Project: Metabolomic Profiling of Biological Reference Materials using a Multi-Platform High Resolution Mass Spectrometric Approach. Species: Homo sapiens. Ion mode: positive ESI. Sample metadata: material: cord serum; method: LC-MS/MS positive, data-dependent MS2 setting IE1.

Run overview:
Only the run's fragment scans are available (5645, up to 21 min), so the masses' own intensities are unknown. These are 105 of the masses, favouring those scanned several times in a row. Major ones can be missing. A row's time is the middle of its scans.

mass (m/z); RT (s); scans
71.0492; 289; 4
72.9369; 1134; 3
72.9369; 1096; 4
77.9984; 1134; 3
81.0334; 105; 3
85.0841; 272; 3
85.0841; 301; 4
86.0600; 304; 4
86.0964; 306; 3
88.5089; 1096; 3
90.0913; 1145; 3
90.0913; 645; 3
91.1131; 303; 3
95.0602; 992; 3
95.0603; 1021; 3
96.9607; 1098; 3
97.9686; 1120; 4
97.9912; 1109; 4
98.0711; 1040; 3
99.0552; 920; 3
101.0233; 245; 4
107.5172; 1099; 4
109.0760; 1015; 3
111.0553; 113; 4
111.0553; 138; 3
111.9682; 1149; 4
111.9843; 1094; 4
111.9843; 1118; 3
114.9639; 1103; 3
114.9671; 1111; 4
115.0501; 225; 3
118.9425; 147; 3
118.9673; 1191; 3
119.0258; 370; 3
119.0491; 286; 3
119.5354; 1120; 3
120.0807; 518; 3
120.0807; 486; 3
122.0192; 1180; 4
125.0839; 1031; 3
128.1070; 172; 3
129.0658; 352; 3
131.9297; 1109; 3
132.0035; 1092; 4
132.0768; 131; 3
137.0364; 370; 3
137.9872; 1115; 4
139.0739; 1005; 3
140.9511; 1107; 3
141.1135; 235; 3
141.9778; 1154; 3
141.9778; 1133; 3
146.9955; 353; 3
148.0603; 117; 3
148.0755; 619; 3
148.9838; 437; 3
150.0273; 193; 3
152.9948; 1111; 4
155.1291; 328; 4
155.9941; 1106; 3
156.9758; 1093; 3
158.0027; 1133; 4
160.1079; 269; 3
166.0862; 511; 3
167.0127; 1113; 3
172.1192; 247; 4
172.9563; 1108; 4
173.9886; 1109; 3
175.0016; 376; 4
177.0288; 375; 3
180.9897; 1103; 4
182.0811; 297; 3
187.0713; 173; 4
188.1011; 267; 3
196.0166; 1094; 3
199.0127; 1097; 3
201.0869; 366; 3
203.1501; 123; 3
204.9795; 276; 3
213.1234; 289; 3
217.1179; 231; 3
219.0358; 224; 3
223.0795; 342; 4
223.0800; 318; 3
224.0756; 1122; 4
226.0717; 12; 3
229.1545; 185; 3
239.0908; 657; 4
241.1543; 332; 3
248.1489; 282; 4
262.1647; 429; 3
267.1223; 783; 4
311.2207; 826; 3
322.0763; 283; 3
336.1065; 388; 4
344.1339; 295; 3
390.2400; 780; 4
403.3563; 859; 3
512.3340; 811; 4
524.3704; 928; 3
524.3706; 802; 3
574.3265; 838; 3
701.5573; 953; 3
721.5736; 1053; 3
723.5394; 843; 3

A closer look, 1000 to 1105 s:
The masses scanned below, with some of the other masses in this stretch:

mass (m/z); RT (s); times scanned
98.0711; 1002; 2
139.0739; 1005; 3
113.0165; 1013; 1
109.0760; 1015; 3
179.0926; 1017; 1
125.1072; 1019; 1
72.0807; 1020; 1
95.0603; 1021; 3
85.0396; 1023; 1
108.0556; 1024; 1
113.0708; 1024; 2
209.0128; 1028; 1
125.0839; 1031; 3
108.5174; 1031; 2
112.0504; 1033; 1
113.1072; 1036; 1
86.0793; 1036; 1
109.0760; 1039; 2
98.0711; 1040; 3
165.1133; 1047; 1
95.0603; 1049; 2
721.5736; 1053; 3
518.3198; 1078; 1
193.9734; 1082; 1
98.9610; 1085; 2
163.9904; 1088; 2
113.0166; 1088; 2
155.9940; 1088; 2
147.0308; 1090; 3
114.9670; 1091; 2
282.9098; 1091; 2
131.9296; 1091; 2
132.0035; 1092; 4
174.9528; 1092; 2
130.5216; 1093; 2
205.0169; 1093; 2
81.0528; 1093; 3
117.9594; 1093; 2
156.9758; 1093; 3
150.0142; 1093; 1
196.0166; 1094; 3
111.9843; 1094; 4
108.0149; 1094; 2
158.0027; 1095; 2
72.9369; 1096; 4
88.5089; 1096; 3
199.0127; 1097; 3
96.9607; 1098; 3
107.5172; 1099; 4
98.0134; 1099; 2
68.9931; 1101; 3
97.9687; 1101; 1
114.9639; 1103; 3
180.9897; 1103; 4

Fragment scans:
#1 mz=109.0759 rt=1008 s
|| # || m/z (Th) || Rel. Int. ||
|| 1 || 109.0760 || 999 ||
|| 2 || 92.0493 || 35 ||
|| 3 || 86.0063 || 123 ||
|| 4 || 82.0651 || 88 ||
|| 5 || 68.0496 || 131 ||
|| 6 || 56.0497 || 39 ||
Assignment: Ion formula C6H9N2+; adduct and structure open.
Peaks:
109.0760 precursor
92.0493 C6H6N+ (NH3 lost)
82.0651 C5H8N+ (HCN lost)
68.0496 C4H6N+ (C2H3N lost)
56.0497 C3H6N+ (C3H3N lost)

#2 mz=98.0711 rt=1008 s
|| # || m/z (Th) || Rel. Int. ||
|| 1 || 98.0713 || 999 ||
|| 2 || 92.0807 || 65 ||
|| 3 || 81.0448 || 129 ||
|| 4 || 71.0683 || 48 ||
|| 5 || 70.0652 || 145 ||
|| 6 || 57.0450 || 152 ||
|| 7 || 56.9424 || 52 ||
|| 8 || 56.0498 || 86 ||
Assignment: Ion formula C4H8N3+; adduct and structure open.
Peaks:
98.0713 precursor
81.0448 C4H5N2+ (NH3 lost)
57.0450 C2H5N2+ (C2H3N lost)
56.0498 C3H6N+ (CH2N2 lost)

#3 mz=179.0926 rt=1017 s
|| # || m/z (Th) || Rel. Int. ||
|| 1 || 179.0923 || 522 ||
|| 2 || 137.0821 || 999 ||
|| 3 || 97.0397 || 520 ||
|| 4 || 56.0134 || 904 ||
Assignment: Ion C8H11N4O+, likely [M+H]+ of C8H10N4O; structure open.
Peaks:
179.0923 precursor
137.0821 C6H9N4+ (C2H2O lost)
97.0397 C4H5N2O+ (C4H6N2 lost)
56.0134 C2H2NO+ (C6H9N3 lost)

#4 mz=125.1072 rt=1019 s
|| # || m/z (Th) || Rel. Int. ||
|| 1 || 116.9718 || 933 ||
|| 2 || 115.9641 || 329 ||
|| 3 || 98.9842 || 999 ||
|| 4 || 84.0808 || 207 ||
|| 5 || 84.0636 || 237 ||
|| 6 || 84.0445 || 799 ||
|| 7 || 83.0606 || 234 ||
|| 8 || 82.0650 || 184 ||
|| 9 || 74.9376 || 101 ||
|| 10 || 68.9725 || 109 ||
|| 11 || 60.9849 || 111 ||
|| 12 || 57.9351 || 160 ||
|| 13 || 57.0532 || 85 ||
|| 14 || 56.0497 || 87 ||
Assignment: Ion formula probably C7H13N2+.

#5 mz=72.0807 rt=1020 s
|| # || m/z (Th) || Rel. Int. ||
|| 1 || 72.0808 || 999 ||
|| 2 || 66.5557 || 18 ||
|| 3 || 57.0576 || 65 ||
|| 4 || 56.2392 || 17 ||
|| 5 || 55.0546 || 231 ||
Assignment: Ion formula C4H10N+; adduct and structure open.
Peaks:
72.0808 precursor
55.0546 C4H7+ (NH3 lost)

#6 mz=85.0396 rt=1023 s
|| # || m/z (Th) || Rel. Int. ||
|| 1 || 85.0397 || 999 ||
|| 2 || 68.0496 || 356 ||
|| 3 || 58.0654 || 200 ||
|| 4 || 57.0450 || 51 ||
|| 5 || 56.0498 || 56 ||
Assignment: Ion C3H5N2O+, likely [M+H]+ of C3H4N2O; structure open.

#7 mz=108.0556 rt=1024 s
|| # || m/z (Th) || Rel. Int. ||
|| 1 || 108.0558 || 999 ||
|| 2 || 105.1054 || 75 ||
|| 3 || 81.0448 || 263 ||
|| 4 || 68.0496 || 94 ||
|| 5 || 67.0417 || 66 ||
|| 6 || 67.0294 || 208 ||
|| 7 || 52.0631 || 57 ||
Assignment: Ion formula C5H6N3+; adduct and structure open.
Peaks:
108.0558 precursor
81.0448 C4H5N2+ (HCN lost)
68.0496 C4H6N+ (CN2 lost)
67.0294 C3H3N2+ (C2H3N lost)

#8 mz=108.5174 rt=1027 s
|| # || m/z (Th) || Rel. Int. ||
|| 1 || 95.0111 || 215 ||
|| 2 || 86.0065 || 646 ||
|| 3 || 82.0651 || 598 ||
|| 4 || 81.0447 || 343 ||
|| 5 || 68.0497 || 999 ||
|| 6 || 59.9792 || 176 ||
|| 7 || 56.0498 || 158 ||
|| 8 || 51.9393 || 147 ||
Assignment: No annotation.

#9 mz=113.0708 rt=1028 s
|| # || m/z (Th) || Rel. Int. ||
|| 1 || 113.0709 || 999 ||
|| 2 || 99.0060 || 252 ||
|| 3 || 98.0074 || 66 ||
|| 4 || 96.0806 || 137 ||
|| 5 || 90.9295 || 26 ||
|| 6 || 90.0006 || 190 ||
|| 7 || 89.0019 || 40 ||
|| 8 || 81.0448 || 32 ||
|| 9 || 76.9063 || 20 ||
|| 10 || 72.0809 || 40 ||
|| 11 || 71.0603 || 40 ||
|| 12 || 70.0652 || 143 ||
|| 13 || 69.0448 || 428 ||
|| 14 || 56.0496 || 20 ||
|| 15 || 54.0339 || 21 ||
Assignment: Ion C5H9N2O+, likely [M+H]+ of C5H8N2O; structure open.

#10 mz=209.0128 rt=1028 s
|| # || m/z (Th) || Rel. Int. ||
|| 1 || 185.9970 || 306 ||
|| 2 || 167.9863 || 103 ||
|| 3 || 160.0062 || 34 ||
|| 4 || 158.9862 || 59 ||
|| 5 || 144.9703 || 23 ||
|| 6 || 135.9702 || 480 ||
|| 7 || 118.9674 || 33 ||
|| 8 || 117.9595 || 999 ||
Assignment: Reads as inorganic or metal-containing ion.

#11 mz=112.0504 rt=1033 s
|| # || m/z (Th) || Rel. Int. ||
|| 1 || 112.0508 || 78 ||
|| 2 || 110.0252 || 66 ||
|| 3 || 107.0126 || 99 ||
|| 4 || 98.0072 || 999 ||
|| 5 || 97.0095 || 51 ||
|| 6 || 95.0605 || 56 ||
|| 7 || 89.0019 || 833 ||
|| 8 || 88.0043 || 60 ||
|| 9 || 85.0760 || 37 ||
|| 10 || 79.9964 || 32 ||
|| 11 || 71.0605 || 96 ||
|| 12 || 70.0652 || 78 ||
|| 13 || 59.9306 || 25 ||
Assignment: Ion formula probably C4H6N3O+. The call may need more than this one scan. Some main peaks are unassigned, so the spectrum may be mixed.

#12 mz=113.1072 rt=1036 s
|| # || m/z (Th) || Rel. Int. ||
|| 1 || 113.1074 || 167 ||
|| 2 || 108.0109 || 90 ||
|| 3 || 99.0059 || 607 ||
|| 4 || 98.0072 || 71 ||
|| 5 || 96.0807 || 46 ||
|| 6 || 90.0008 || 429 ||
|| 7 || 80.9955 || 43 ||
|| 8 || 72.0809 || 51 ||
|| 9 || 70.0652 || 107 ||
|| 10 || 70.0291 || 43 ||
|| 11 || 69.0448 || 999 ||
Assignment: Ion C6H13N2+, likely [M+H]+ of C6H12N2; structure open.
Peaks:
113.1074 precursor
96.0807 C6H10N+ (NH3 lost)
72.0809 C4H10N+ (C2H3N lost)
70.0652 C4H8N+ (C2H5N lost)
69.0448 C3H5N2+ (C3H8 lost)

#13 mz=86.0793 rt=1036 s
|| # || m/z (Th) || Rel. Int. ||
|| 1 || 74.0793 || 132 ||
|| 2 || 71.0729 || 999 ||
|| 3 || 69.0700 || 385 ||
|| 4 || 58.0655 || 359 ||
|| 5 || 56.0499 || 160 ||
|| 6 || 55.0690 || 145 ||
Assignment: Ion formula C4H9N2+; adduct and structure open. What was isolated is the M+1 isotope of that ion.

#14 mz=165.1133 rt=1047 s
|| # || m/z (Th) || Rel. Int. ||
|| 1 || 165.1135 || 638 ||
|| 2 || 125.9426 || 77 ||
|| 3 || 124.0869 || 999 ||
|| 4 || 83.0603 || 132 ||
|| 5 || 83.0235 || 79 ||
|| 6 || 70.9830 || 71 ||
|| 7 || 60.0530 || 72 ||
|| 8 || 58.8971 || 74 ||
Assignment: Ion formula probably C8H13N4+. This ion alone may not settle the call.
Peaks:
165.1135 precursor
124.0869 C6H10N3+ (C2H3N lost)
83.0603 C4H7N2+ (C4H6N2 lost)

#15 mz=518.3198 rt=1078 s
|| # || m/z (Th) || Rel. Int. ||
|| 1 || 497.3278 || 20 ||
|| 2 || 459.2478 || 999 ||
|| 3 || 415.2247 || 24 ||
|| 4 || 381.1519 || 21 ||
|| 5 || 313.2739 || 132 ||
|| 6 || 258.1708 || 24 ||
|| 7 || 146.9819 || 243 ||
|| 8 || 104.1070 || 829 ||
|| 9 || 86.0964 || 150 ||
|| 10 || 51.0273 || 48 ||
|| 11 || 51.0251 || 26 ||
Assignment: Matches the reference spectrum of LPC 16:0: C24H50NO7P, ion [M+Na]+.
Peaks:
459.2478 C21H41NaO7P+ (C3H9N lost)
313.2739 C19H37O3+
146.9819 C2H5NaO4P+
104.1070 C5H14NO+
86.0964 C5H12N+

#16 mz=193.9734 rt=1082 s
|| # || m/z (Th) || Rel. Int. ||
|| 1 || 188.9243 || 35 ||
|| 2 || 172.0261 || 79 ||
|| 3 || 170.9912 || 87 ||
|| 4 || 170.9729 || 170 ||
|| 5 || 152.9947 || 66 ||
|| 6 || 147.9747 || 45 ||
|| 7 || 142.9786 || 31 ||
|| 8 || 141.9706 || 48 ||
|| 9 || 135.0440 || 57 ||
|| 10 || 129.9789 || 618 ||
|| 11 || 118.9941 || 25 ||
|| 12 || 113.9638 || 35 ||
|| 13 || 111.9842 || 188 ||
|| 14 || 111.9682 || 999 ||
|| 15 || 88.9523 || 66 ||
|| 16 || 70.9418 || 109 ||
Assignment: Reads as inorganic or metal-containing ion.

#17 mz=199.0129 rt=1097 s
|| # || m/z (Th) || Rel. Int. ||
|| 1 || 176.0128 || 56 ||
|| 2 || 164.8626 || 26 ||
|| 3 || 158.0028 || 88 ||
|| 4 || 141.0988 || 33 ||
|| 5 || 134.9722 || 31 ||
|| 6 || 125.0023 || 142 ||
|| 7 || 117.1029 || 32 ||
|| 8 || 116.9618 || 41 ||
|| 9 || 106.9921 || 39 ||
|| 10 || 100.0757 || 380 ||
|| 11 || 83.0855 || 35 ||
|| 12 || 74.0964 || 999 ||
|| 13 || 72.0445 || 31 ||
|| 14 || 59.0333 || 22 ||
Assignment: Unassigned.

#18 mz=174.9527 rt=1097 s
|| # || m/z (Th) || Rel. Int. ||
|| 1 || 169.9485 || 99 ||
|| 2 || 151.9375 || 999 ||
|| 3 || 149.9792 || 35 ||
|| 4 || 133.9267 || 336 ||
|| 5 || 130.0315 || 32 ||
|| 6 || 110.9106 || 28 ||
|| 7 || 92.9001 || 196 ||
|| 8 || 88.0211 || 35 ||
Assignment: Reads as inorganic or metal-containing ion.

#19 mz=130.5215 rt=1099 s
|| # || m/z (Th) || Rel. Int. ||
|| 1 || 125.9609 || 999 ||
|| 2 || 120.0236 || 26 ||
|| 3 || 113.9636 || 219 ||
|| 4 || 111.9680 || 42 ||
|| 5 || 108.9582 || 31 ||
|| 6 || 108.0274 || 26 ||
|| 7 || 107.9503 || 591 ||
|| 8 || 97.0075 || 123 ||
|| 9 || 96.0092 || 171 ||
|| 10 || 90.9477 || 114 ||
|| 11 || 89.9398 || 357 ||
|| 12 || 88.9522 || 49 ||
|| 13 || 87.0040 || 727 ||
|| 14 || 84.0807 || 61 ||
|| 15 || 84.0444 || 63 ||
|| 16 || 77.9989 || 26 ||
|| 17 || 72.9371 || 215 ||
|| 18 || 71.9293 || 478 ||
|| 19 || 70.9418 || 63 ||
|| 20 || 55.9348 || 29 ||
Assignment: Reads as inorganic or metal-containing ion.

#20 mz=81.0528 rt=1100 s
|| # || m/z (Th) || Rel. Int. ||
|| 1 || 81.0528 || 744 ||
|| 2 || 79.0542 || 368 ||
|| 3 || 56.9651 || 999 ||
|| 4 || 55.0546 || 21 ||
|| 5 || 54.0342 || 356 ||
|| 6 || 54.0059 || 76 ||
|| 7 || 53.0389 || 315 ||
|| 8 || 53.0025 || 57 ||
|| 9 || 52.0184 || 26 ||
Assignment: No confident match or formula.

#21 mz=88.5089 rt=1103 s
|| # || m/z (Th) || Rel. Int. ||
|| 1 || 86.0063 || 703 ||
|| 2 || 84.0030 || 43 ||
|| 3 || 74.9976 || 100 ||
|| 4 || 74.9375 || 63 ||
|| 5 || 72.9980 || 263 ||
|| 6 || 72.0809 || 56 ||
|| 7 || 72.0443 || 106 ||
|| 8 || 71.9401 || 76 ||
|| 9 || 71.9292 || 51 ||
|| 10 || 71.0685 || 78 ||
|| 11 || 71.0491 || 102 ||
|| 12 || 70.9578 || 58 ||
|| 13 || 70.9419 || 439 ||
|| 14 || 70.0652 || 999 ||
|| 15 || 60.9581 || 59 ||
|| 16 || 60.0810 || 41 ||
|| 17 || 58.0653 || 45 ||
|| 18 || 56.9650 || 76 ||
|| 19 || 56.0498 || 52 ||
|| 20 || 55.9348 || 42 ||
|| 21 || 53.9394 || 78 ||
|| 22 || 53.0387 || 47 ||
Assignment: No confident match or formula.

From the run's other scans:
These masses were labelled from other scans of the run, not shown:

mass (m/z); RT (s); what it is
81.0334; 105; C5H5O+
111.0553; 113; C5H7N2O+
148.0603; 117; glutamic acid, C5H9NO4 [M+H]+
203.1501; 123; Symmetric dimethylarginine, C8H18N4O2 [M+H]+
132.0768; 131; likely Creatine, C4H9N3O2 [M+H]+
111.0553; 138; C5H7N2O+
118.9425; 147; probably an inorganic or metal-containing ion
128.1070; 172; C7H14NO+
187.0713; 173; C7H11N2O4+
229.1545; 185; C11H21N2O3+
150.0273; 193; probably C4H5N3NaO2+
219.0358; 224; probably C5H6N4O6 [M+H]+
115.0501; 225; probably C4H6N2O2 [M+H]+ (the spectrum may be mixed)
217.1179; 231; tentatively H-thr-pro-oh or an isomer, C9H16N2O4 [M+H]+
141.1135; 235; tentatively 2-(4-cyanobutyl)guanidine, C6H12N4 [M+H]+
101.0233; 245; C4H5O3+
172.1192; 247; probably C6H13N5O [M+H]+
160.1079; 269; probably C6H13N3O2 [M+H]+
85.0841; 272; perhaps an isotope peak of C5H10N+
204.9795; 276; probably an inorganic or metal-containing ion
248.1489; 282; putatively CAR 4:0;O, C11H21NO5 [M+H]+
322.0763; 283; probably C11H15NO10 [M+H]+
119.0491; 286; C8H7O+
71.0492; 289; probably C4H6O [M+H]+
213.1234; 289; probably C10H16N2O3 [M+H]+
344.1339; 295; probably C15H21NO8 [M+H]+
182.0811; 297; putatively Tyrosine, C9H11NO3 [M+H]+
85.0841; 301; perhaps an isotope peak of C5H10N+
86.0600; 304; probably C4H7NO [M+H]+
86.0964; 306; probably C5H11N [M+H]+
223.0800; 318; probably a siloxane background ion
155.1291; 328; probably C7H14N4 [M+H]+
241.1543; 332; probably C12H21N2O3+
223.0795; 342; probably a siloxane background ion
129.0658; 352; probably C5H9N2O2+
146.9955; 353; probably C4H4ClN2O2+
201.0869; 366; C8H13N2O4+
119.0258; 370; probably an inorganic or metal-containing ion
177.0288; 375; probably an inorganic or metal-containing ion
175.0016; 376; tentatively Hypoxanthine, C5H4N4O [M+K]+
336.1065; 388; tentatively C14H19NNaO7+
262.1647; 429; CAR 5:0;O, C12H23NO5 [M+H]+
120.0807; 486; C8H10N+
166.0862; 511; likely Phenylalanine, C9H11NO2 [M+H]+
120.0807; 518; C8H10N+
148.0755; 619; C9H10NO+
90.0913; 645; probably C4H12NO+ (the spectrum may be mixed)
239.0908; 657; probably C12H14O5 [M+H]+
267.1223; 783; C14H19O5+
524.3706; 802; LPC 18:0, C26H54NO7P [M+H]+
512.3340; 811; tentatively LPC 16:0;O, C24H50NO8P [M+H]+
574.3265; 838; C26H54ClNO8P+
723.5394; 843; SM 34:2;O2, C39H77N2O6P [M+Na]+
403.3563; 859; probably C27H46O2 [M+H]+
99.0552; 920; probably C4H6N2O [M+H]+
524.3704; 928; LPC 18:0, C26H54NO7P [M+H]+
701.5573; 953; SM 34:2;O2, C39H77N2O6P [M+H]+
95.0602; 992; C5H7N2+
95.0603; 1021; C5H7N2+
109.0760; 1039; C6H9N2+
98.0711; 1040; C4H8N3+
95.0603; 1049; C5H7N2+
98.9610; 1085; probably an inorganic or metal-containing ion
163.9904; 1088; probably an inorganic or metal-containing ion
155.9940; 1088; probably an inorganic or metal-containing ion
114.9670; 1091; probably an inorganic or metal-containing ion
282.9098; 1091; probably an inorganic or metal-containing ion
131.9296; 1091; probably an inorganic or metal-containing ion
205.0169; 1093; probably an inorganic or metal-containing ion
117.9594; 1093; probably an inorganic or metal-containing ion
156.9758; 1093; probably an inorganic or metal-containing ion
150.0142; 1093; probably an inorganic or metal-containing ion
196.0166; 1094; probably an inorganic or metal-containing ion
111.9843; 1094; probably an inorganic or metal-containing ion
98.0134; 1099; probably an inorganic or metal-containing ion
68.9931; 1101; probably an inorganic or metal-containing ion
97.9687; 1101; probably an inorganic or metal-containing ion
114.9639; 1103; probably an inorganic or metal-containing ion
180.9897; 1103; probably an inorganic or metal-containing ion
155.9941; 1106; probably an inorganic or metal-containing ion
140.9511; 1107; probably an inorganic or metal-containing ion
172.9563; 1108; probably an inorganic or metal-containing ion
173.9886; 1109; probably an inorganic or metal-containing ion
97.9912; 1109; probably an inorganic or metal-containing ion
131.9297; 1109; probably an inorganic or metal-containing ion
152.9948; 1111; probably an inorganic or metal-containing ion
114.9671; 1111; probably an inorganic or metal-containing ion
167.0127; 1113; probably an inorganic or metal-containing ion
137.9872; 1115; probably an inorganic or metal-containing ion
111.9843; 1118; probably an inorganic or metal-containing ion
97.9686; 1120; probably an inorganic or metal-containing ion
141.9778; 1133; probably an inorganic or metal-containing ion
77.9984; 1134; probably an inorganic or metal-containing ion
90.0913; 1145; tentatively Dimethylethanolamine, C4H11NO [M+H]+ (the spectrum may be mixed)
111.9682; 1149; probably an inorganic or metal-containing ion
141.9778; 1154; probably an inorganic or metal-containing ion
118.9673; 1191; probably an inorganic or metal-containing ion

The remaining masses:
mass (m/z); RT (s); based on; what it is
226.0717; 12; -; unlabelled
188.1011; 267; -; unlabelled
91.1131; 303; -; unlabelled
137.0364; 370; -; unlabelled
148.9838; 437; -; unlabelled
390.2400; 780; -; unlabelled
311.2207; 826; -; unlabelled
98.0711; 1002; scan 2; C4H8N3+
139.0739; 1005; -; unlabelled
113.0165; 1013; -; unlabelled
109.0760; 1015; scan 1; C6H9N2+
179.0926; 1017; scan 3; probably C8H10N4O [M+H]+
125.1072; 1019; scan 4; tentatively C7H13N2+
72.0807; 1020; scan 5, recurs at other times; C4H10N+ (perhaps background, or a peak's tail)
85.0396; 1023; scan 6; probably C3H4N2O [M+H]+
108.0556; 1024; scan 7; C5H6N3+
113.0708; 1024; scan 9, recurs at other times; probably C5H8N2O [M+H]+ (perhaps background, or a peak's tail)
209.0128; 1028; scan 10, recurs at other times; probably an inorganic or metal-containing ion (perhaps background, or a peak's tail)
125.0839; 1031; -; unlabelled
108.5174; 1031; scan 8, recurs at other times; unlabelled (perhaps background, or a peak's tail)
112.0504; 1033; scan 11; tentatively C4H6N3O+ (the spectrum may be mixed)
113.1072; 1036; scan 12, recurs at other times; probably C6H12N2 [M+H]+ (perhaps background, or a peak's tail)
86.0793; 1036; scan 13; perhaps an isotope peak of C4H9N2+
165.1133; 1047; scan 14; tentatively C8H13N4+
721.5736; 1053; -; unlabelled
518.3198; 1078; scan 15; putatively LPC 16:0, C24H50NO7P [M+Na]+
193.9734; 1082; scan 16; probably an inorganic or metal-containing ion
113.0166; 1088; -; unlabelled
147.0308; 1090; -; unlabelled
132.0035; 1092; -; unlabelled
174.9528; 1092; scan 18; probably an inorganic or metal-containing ion
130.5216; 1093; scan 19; probably an inorganic or metal-containing ion
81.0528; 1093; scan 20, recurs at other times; unlabelled (perhaps background, or a peak's tail)
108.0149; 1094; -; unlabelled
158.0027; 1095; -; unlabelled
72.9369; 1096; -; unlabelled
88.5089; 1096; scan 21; unlabelled
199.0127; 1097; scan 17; unlabelled
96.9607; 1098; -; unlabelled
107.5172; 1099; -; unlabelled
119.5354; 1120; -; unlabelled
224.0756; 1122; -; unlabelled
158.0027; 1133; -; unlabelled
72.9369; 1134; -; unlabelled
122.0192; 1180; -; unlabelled